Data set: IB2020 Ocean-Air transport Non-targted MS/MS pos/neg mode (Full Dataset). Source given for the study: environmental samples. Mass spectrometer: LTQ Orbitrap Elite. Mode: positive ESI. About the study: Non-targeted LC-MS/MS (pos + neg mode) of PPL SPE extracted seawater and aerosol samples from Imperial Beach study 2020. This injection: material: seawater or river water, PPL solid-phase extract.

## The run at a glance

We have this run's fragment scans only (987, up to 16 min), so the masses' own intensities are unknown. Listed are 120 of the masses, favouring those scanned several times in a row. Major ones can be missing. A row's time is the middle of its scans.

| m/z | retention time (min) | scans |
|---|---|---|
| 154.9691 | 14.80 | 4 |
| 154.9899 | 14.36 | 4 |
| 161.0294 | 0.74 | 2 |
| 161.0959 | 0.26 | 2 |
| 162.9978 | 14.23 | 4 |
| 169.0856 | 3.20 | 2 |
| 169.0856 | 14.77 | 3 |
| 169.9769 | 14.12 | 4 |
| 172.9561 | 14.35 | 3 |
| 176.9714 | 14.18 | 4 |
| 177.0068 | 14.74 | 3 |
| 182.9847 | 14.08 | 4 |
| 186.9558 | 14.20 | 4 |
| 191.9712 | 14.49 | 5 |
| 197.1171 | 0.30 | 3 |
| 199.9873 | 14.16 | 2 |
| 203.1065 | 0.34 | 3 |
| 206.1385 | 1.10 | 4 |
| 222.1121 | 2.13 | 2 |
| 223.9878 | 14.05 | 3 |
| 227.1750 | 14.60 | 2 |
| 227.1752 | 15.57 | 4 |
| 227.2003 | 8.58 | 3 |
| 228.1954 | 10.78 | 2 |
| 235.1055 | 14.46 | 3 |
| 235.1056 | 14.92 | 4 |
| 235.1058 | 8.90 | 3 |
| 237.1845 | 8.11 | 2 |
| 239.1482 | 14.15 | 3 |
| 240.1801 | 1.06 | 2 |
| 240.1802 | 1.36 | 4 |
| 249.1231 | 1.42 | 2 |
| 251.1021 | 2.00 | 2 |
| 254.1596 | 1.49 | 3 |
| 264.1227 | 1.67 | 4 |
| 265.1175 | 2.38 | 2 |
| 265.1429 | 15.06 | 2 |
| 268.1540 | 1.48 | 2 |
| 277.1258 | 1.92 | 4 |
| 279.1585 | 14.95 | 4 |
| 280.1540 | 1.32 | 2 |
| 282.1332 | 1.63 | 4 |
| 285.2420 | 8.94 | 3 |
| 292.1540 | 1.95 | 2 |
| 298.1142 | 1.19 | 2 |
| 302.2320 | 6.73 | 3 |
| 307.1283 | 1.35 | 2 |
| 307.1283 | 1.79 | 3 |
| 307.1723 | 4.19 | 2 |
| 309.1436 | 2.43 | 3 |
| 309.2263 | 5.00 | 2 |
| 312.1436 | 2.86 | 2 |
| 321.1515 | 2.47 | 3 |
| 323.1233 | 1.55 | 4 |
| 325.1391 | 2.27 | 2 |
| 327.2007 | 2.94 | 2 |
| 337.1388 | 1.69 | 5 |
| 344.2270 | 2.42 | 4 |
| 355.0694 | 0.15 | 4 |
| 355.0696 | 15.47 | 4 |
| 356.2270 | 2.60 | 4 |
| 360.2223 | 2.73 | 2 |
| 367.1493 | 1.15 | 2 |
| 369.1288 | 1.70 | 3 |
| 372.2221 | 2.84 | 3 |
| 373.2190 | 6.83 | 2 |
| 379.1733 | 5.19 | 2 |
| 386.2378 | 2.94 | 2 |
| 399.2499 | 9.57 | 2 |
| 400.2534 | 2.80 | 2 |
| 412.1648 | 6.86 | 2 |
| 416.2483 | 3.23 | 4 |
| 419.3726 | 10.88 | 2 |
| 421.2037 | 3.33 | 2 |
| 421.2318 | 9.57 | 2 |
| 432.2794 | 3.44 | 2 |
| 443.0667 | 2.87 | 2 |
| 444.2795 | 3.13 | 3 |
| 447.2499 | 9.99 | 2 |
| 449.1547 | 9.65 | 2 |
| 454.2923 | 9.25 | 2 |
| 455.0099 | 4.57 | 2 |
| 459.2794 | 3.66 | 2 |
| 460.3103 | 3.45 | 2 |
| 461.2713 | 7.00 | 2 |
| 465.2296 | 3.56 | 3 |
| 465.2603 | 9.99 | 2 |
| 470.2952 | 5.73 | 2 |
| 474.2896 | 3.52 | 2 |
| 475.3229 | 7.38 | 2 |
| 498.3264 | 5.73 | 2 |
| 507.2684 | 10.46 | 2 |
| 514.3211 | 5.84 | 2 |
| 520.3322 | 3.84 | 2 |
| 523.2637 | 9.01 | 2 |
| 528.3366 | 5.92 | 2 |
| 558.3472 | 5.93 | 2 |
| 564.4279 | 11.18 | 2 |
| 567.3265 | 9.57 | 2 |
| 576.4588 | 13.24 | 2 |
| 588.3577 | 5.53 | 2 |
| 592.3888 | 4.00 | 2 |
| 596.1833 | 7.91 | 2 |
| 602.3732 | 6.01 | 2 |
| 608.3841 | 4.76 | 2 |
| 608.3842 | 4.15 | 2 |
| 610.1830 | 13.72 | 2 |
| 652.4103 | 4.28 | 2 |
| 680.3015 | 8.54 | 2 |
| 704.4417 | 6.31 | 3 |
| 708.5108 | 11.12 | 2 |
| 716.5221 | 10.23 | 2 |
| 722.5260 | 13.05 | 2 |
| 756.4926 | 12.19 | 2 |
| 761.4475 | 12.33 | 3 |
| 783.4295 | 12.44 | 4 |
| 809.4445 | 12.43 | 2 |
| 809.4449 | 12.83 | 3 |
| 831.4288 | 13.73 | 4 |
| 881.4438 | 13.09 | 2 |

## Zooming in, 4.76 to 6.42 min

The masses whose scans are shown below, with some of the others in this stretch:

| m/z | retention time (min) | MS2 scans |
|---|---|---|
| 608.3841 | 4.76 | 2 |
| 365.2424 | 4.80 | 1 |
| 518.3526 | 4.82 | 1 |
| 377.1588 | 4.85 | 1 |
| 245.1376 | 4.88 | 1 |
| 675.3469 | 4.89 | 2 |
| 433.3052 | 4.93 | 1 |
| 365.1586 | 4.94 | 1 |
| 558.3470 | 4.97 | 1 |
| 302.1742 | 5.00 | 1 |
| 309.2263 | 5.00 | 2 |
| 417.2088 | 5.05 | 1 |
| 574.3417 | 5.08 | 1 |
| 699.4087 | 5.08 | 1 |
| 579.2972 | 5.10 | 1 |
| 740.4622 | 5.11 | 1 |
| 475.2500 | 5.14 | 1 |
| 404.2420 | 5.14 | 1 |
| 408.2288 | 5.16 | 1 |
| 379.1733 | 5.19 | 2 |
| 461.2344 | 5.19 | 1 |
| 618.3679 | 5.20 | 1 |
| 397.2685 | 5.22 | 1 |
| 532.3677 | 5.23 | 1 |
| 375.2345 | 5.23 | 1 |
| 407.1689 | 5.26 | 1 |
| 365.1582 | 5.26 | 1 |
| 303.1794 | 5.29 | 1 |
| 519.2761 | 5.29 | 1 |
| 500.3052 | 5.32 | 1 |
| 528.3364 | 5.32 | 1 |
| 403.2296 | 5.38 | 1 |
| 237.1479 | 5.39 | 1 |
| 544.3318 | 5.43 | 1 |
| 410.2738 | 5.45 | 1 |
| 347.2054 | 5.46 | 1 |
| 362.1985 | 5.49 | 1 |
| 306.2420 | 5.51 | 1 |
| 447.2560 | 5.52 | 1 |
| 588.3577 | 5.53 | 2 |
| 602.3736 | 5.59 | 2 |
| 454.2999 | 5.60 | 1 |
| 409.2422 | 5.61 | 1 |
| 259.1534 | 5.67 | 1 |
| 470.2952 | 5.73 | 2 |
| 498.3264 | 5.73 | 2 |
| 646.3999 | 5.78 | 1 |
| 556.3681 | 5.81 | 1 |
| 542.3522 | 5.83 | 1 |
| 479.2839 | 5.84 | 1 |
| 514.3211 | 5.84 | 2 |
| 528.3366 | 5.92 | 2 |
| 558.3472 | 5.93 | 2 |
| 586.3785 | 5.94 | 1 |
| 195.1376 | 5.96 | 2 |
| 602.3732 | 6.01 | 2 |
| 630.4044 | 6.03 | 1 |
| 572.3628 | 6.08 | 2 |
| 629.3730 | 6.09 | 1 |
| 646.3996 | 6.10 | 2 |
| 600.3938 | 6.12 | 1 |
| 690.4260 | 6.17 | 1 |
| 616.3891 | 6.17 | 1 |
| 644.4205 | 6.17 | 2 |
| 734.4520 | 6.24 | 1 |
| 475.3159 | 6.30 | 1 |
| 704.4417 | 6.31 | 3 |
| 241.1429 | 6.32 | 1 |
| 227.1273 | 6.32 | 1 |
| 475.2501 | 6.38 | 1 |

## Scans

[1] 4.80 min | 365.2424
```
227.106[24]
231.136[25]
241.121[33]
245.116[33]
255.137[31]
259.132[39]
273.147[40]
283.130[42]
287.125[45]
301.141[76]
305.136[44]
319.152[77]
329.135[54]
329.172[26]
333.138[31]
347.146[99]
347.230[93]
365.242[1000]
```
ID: Likely calcium adduct ion: CaC14H37N4O4+. Estimated probability 0.52.

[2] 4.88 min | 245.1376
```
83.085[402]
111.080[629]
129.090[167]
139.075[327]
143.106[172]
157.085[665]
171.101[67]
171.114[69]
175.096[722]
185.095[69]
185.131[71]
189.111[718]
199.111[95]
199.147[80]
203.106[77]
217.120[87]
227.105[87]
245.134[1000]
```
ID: Mass differences fit C6H10O5 to 83.085. Small ions: 171.101 C9H15O3+, 157.085 C8H13O3+, 143.106 C8H15O2+, 139.075 C8H11O2+, 129.090 C7H13O2+, 111.080 C7H11O+, 83.085 C6H11+. Tentative formulas, best first: C12H21O5+ 0.47. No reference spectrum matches.

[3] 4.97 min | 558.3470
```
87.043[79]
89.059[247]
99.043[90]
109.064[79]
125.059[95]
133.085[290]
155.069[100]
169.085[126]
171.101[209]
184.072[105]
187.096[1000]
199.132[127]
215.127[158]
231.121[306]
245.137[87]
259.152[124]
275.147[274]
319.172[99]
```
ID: Likely formula C25H48O12 ([M+NH4]+, ion C25H52NO12+). Estimated probability 0.78.
Peak assignments:
  87.043 C4H7O2+
  89.059 C4H9O2+
  99.043 C5H7O2+
  109.064 C7H9O+
  125.059 C7H9O2+
  133.085 C6H13O3+
  155.069 C8H11O3+
  169.085 C9H13O3+
  171.101 C9H15O3+
  187.096 C9H15O4+
  199.132 C11H19O3+
  215.127 C11H19O4+
  231.121 C11H19O5+
  245.137 C12H21O5+
  259.152 C13H23O5+
  275.147 C13H23O6+

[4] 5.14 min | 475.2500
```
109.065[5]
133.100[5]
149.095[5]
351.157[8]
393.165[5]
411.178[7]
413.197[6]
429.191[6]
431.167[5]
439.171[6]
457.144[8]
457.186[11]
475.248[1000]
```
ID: Tentative composition C21H40NaO10+. This ion alone may not settle the call.

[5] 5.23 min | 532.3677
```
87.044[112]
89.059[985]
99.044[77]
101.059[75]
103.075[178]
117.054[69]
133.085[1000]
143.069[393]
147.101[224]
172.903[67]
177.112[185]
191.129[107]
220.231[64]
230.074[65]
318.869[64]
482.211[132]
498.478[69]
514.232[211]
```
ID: Likely formula C24H50O11 ([M+NH4]+, ion C24H54NO11+). Estimated probability 0.85. Likely class: Organooxygen compounds.
Peak assignments:
  87.044 C4H7O2+
  89.059 C4H9O2+
  99.044 C5H7O2+
  101.059 C5H9O2+
  103.075 C5H11O2+
  117.054 C5H9O3+
  133.085 C6H13O3+
  143.069 C7H11O3+
  147.101 C7H15O3+
  191.129 C12H17NO+•
Chance of each structure for C24H50O11 [M+NH4]+:
  COCCOCCOCCOCCOCCOCCOCCOCCOCCOCCOC(C)C 17%
  something else 83%

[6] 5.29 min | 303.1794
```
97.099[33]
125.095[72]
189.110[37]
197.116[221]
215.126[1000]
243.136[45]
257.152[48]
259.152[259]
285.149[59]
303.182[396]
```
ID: Likely formula C15H26O6 ([M+H]+, ion C15H27O6+). Estimated probability 0.87.
Peak assignments:
  125.095 C8H13O+
  197.116 C11H17O3+
  215.126 C11H19O4+
  259.152 C13H23O5+
  303.182 precursor
Chance of each structure for C15H26O6 [M+H]+:
  O=C1CCCCCCCC(=O)OCCOCCOCCO1 (in silico) 17%
  something else 83%

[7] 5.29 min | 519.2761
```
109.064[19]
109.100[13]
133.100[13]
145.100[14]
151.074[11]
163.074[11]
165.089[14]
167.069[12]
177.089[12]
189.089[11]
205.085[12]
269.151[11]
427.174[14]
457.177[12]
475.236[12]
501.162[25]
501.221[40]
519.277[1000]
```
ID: Tentative composition C23H44NaO11+. This ion alone may not settle the call. Estimated probability 0.63.
Peak assignments:
  109.064 C7H9O+
  109.100 C8H13+
  133.100 C10H13+
  145.100 C11H13+
  151.074 C9H11O2+
  163.074 C10H11O2+
  165.089 C10H13O2+
  167.069 C9H11O3+
  177.089 C11H13O2+
  189.089 C12H13O2+
  205.085 C12H13O3+
  519.277 precursor

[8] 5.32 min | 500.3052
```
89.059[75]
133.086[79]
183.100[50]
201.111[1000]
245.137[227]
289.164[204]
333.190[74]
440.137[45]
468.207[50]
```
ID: Likely formula C22H42O11 ([M+NH4]+, ion C22H46NO11+). This scan alone may not settle the call. Estimated probability 0.87.
Peak assignments:
  89.059 C4H9O2+
  133.086 C6H13O3+
  183.100 C10H15O3+
  201.111 C10H17O4+
  245.137 C12H21O5+

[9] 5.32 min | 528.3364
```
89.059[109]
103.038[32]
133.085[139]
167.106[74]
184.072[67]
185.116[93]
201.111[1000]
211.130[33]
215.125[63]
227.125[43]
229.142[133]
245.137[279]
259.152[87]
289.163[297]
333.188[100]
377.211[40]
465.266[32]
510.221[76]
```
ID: Likely formula C24H46O11 ([M+NH4]+, ion C24H50NO11+). Estimated probability 0.88.
Peak assignments:
  89.059 C4H9O2+
  133.085 C6H13O3+
  167.106 C10H15O2+
  185.116 C10H17O3+
  201.111 C10H17O4+
  229.142 C12H21O4+
  245.137 C12H21O5+
  259.152 C13H23O5+
  289.163 C14H25O6+

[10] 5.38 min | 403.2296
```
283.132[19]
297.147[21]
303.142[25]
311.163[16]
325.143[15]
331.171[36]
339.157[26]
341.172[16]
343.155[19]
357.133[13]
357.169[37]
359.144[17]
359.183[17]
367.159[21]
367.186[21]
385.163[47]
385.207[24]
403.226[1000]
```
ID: Likely calcium adduct ion: CaC18H39N2O3S+. Estimated probability 0.52.

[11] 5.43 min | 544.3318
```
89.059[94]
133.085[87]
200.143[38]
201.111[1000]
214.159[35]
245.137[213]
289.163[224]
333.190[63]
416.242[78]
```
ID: [M+NH4]+ of C24H46O12; best candidate, uncertain: O=C(CCCCCCC(=O)OCCOCCOCCOCCO)OCCOCCOCCOCCO. Estimated probability 0.59.
Peak assignments:
  89.059 C4H9O2+
  133.085 C6H13O3+
  201.111 C10H17O4+
  245.137 C12H21O5+
  289.163 C14H25O6+
Chance of each structure for C24H46O12 [M+NH4]+:
  O=C(CCCCCCC(=O)OCCOCCOCCOCCO)OCCOCCOCCOCCO 59%
  something else 41%

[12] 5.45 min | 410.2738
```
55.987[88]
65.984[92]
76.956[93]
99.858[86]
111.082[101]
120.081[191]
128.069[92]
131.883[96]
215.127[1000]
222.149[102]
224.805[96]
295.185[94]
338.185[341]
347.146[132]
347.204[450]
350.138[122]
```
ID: Likely formula C19H36O8 ([M+NH4]+, ion C19H40NO8+). This scan alone may not settle the call. Estimated probability 0.81.
Peak assignments:
  215.127 C11H19O4+
  347.204 C17H31O7+

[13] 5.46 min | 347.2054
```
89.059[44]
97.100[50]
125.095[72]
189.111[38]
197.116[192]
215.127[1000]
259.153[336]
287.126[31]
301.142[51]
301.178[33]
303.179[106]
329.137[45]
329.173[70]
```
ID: Tentatively 1,4,7,10,13-pentaoxacyclodocosane-14,22-dione, O=C1CCCCCCCC(=O)OCCOCCOCCOCCO1 or a related isomer (C17H30O7, [M+H]+). Estimated probability 0.50.
Peak assignments:
  89.059 C4H9O2+
  97.100 C7H13+
  125.095 C8H13O+
  197.116 C11H17O3+
  215.127 C11H19O4+
  259.153 C13H23O5+
Chance of each structure:
  1,4,7,10,13-pentaoxacyclodocosane-14,22-dione, O=C1CCCCCCCC(=O)OCCOCCOCCOCCO1 as [M+H]+ 35%
  bis[2-(2-hydroxyethoxy)ethyl] nonanedioate, O=C(CCCCCCCC(=O)OCCOCCO)OCCOCCO as [M+H-H2O]+ 5%
  something else 60%

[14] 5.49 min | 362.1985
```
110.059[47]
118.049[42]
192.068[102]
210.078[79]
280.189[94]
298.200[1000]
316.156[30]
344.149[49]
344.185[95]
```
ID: Tentative composition C17H32NO5S+. This scan alone may not settle the call. Estimated probability 0.78.
Peak assignments:
  110.059 C6H8NO+
  118.049 C4H8NO3+
  192.068 C7H14NO3S+
  210.078 C7H16NO4S+
  280.189 C16H26NO3+
  298.200 C16H28NO4+

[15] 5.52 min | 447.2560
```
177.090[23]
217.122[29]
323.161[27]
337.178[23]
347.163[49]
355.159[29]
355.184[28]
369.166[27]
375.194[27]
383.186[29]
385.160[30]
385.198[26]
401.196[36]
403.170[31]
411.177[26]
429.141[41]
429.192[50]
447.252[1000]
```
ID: Ion formula C20H40NaO9+; adduct and structure open. This ion alone may not settle the call.

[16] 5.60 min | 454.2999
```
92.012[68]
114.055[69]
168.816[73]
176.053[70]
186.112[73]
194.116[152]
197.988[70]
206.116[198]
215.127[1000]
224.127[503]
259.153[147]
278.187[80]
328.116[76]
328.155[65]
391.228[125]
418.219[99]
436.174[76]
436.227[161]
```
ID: Tentative composition C21H44NO9+. Estimated probability 0.51.
Peak assignments:
  186.112 C9H16NO3+
  194.116 C11H16NO2+
  206.116 C12H16NO2+
  215.127 C11H19O4+
  224.127 C12H18NO3+

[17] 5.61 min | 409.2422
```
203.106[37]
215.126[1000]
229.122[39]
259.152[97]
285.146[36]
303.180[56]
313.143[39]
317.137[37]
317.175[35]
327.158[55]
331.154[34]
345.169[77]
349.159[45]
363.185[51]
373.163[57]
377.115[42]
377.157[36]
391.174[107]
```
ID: Likely formula C19H36O9 ([M+H]+, ion C19H37O9+). This scan alone may not settle the call. Estimated probability 0.91.
Peak assignments:
  215.126 C11H19O4+
  259.152 C13H23O5+
Chance of each structure for C19H36O9 [M+H]+:
  O=C(O)CCCCCCCC(=O)OCCOCCOCCOCCOCCO (in silico) 18%
  something else 82%

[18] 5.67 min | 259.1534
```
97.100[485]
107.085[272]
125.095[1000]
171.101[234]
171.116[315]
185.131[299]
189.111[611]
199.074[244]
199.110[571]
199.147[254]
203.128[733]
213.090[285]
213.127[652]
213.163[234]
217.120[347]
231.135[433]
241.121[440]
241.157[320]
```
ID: Ion formula C13H23O5+; adduct and structure open. This scan alone may not settle the call.

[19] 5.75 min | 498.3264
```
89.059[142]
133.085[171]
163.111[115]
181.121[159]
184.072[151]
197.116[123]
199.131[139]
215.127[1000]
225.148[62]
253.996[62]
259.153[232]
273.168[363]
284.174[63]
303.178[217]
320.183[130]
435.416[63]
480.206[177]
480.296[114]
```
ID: Likely formula C23H44O10 ([M+NH4]+, ion C23H48NO10+). This scan alone may not settle the call. Estimated probability 0.71.
Peak assignments:
  89.059 C4H9O2+
  133.085 C6H13O3+
  163.111 C11H15O+
  181.121 C11H17O2+
  197.116 C11H17O3+
  199.131 C11H19O3+
  215.127 C11H19O4+
  225.148 C13H21O3+
  259.153 C13H23O5+
  273.168 C14H25O5+

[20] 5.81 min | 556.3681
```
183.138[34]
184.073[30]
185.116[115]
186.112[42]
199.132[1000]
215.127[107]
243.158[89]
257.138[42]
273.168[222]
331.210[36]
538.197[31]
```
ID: Tentative composition C26H54NO11+. This ion alone may not settle the call. Estimated probability 0.69.
Peak assignments:
  185.116 C10H17O3+
  186.112 C9H16NO3+
  199.132 C11H19O3+
  215.127 C11H19O4+
  243.158 C13H23O4+
  273.168 C14H25O5+

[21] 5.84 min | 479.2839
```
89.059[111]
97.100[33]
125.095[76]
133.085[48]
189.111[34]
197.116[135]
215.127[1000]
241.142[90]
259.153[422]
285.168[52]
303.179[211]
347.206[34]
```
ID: Likely formula C23H42O10 ([M+H]+, ion C23H43O10+). Estimated probability 0.89.
Peak assignments:
  89.059 C4H9O2+
  125.095 C8H13O+
  133.085 C6H13O3+
  197.116 C11H17O3+
  215.127 C11H19O4+
  241.142 C13H21O4+
  259.153 C13H23O5+
  285.168 C15H25O5+
  303.179 C15H27O6+
Chance of each structure for C23H42O10 [M+H]+:
  O=C1CCCCCCCC(=O)OCCOCCOCCOCCOCCOCCOCCO1 (in silico) 22%
  something else 78%

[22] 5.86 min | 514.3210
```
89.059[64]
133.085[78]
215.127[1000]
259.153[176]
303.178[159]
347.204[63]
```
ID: Likely formula C23H44O11 ([M+NH4]+, ion C23H48NO11+). Estimated probability 0.88.
Peak assignments:
  89.059 C4H9O2+
  133.085 C6H13O3+
  215.127 C11H19O4+
  259.153 C13H23O5+
Chance of each structure for C23H44O11 [M+NH4]+:
  O=C(O)CCCCCCCC(=O)OCCOCCOCCOCCOCCOCCOCCO (in silico) 15%
  O=C(CCCCCCCC(=O)OCCOCCOCCOCCO)OCCOCCOCCO (in silico) 7%
  something else 78%

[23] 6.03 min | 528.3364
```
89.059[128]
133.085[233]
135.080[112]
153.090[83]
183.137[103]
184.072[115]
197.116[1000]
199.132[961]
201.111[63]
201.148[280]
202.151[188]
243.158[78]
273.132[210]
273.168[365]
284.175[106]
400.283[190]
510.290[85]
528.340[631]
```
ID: Small ions: 153.090 C9H13O2+, 135.080 C9H11O+, 133.085 C6H13O3+, 89.059 C4H9O2+. Possible markers: 133.085 (polyethylene glycol unit). Tentative formulas, best first: C24H50NO11+ 0.44. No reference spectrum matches.

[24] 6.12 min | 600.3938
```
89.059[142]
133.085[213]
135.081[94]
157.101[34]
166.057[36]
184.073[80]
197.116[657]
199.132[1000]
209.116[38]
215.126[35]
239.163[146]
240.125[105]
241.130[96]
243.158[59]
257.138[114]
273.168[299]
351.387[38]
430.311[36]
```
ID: Tentative composition C28H58NO12+. The call may need more than this one scan. Estimated probability 0.64.
Peak assignments:
  89.059 C4H9O2+
  133.085 C6H13O3+
  197.116 C11H17O3+
  199.132 C11H19O3+
  239.163 C14H23O3+
  243.158 C13H23O4+
  273.168 C14H25O5+

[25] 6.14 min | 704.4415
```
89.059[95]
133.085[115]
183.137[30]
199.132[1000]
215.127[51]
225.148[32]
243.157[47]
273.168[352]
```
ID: Tentative composition C32H66NO15+. The call may need more than this one scan. Estimated probability 0.58.
Peak assignments:
  89.059 C4H9O2+
  133.085 C6H13O3+
  199.132 C11H19O3+
  215.127 C11H19O4+
  243.157 C13H23O4+
  273.168 C14H25O5+

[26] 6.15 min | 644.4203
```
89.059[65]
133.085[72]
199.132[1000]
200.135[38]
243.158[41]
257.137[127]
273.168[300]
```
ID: Tentative formulas, best first: C30H62NO13+ 0.84. If right, neutral C30H58O13, [M+NH4]+. Assuming C30H62NO13+: fragments: 273.168 C14H25O5+, 257.137 C13H21O5+, 243.158 C13H23O4+, 199.132 C11H19O3+, 133.085 C6H13O3+, 89.059 C4H9O2+. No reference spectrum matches.

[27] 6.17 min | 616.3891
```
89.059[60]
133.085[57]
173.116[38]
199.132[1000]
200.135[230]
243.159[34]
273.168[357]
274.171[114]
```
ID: Tentative composition C28H58NO13+. This ion alone may not settle the call. Estimated probability 0.55.
Peak assignments:
  89.059 C4H9O2+
  133.085 C6H13O3+
  199.132 C11H19O3+
  273.168 C14H25O5+

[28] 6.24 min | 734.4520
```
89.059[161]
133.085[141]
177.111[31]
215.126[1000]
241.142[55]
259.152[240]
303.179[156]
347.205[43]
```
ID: Likely formula C33H64O16 ([M+NH4]+, ion C33H68NO16+). Estimated probability 0.87.
Peak assignments:
  89.059 C4H9O2+
  133.085 C6H13O3+
  215.126 C11H19O4+
  241.142 C13H21O4+
  259.152 C13H23O5+
  303.179 C15H27O6+
  347.205 C17H31O7+

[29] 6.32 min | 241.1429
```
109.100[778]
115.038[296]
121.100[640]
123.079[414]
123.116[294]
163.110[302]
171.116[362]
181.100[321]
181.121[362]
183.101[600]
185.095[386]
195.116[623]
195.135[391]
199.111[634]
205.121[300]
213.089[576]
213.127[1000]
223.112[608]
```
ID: Likely formula C13H20O4 ([M+H]+, ion C13H21O4+).

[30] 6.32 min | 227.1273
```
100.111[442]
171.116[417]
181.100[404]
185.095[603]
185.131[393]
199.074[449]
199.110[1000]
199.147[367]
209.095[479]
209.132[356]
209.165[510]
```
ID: Ion formula C12H19O4+; adduct and structure open. This scan alone may not settle the call.

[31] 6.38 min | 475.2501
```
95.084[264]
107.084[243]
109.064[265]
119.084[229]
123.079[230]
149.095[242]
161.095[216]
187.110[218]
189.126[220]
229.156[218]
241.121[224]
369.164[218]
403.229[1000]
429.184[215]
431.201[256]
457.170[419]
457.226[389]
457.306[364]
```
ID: Small ions: 149.095 C10H13O+, 123.079 C8H11O+, 109.064 C7H9O+, 95.084 C7H11+. No formula scored well. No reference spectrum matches.

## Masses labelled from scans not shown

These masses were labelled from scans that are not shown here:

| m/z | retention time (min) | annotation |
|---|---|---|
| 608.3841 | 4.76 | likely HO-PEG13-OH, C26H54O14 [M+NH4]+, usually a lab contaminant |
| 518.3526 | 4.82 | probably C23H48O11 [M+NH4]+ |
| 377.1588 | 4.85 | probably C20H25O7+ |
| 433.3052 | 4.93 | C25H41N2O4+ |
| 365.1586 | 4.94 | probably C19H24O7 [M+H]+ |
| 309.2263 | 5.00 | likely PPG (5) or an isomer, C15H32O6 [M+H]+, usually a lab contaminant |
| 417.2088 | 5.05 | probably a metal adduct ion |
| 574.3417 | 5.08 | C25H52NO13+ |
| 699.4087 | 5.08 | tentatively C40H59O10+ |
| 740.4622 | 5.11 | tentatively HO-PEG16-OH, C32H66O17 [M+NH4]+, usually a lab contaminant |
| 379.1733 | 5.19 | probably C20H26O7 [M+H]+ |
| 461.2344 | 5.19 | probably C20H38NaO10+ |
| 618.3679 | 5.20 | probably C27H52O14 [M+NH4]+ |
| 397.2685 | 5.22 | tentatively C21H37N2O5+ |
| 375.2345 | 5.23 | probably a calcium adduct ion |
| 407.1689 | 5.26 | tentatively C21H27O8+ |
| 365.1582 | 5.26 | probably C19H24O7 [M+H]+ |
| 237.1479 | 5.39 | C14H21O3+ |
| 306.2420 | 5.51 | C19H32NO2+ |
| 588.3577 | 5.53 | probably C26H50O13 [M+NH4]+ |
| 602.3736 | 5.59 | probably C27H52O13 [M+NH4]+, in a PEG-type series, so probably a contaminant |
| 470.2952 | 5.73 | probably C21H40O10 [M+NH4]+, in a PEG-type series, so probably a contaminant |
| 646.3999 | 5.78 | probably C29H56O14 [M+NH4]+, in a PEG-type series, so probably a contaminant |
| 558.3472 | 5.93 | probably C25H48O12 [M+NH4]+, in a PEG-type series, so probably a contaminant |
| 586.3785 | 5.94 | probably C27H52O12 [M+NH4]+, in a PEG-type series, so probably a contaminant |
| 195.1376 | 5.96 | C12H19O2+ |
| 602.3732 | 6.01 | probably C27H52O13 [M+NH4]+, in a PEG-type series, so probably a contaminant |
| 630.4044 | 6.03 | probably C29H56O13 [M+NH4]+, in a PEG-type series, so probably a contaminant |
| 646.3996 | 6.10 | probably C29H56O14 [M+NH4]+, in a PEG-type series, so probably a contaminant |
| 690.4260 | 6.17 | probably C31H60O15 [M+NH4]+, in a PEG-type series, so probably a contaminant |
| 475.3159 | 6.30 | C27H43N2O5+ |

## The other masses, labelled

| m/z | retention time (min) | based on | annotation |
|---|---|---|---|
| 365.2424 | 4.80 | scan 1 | probably a calcium adduct ion |
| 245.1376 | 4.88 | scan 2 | unassigned |
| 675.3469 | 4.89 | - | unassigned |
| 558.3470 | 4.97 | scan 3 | probably C25H48O12 [M+NH4]+ |
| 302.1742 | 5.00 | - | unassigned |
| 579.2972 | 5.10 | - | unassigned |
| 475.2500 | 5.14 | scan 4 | tentatively C21H40NaO10+ |
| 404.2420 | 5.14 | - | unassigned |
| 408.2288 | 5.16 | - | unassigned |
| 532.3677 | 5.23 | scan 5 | probably C24H50O11 [M+NH4]+ |
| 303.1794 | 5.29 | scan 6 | probably C15H26O6 [M+H]+ |
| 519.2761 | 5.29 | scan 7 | tentatively C23H44NaO11+ |
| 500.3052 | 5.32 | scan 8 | probably C22H42O11 [M+NH4]+ |
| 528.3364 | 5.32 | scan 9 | probably C24H46O11 [M+NH4]+ |
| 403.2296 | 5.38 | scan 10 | probably a calcium adduct ion |
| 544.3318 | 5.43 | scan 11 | tentatively O=C(CCCCCCC(=O)OCCOCCOCCOCCO)OCCOCCOCCOCCO, C24H46O12 [M+NH4]+, usually a lab contaminant |
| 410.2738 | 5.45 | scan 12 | probably C19H36O8 [M+NH4]+, in a PEG-type series, so probably a contaminant |
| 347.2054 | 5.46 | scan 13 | tentatively 1,4,7,10,13-pentaoxacyclodocosane-14,22-dione or an isomer, C17H30O7 [M+H]+, usually a lab contaminant |
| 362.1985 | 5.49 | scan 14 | tentatively C17H32NO5S+ |
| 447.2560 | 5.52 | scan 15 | probably C20H40NaO9+ |
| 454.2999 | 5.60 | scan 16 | tentatively C21H44NO9+, in a PEG-type series, so probably a contaminant |
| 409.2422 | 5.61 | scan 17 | probably C19H36O9 [M+H]+ |
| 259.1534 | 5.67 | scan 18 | probably C13H23O5+ |
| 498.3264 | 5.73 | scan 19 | probably C23H44O10 [M+NH4]+, in a PEG-type series, so probably a contaminant |
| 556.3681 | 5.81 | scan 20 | tentatively C26H54NO11+ |
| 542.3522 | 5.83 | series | probably a PEG-type polymer or detergent, one of a series 44.026 Da apart in neutral mass |
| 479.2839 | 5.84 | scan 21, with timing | probably [M+H-H2O]+ of the molecule that gives 514.3211 (C23H44O11), in a PEG-type series, so probably a contaminant |
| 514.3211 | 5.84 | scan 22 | probably C23H44O11 [M+NH4]+, in a PEG-type series, so probably a contaminant |
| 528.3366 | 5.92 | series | probably a PEG-type polymer or detergent, one of a series 44.026 Da apart in neutral mass |
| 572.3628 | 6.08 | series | probably a PEG-type polymer or detergent, one of a series 44.026 Da apart in neutral mass |
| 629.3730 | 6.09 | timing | probably [M+H]+ of the molecule that gives 646.3996 (C29H56O14), in a PEG-type series, so probably a contaminant |
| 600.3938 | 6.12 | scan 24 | tentatively C28H58NO12+ |
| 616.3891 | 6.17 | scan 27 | tentatively C28H58NO13+, in a PEG-type series, so probably a contaminant |
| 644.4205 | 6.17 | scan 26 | unassigned |
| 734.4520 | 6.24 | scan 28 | probably C33H64O16 [M+NH4]+, in a PEG-type series, so probably a contaminant |
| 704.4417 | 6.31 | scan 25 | tentatively C32H66NO15+, in a PEG-type series, so probably a contaminant |
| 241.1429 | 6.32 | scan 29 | probably C13H20O4 [M+H]+ |
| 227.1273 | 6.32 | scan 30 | probably C12H19O4+ |
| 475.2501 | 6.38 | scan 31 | unassigned |

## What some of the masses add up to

- At 5.84 min, 2 masses probably come from one molecule, C23H44O11, in a PEG-type series, so probably a contaminant: 514.3211 [M+NH4]+ and 479.2839 [M+H-H2O]+.
- At 6.10 min, 2 masses probably come from one molecule, C29H56O14, in a PEG-type series, so probably a contaminant: 646.3996 [M+NH4]+ and 629.3730 [M+H]+.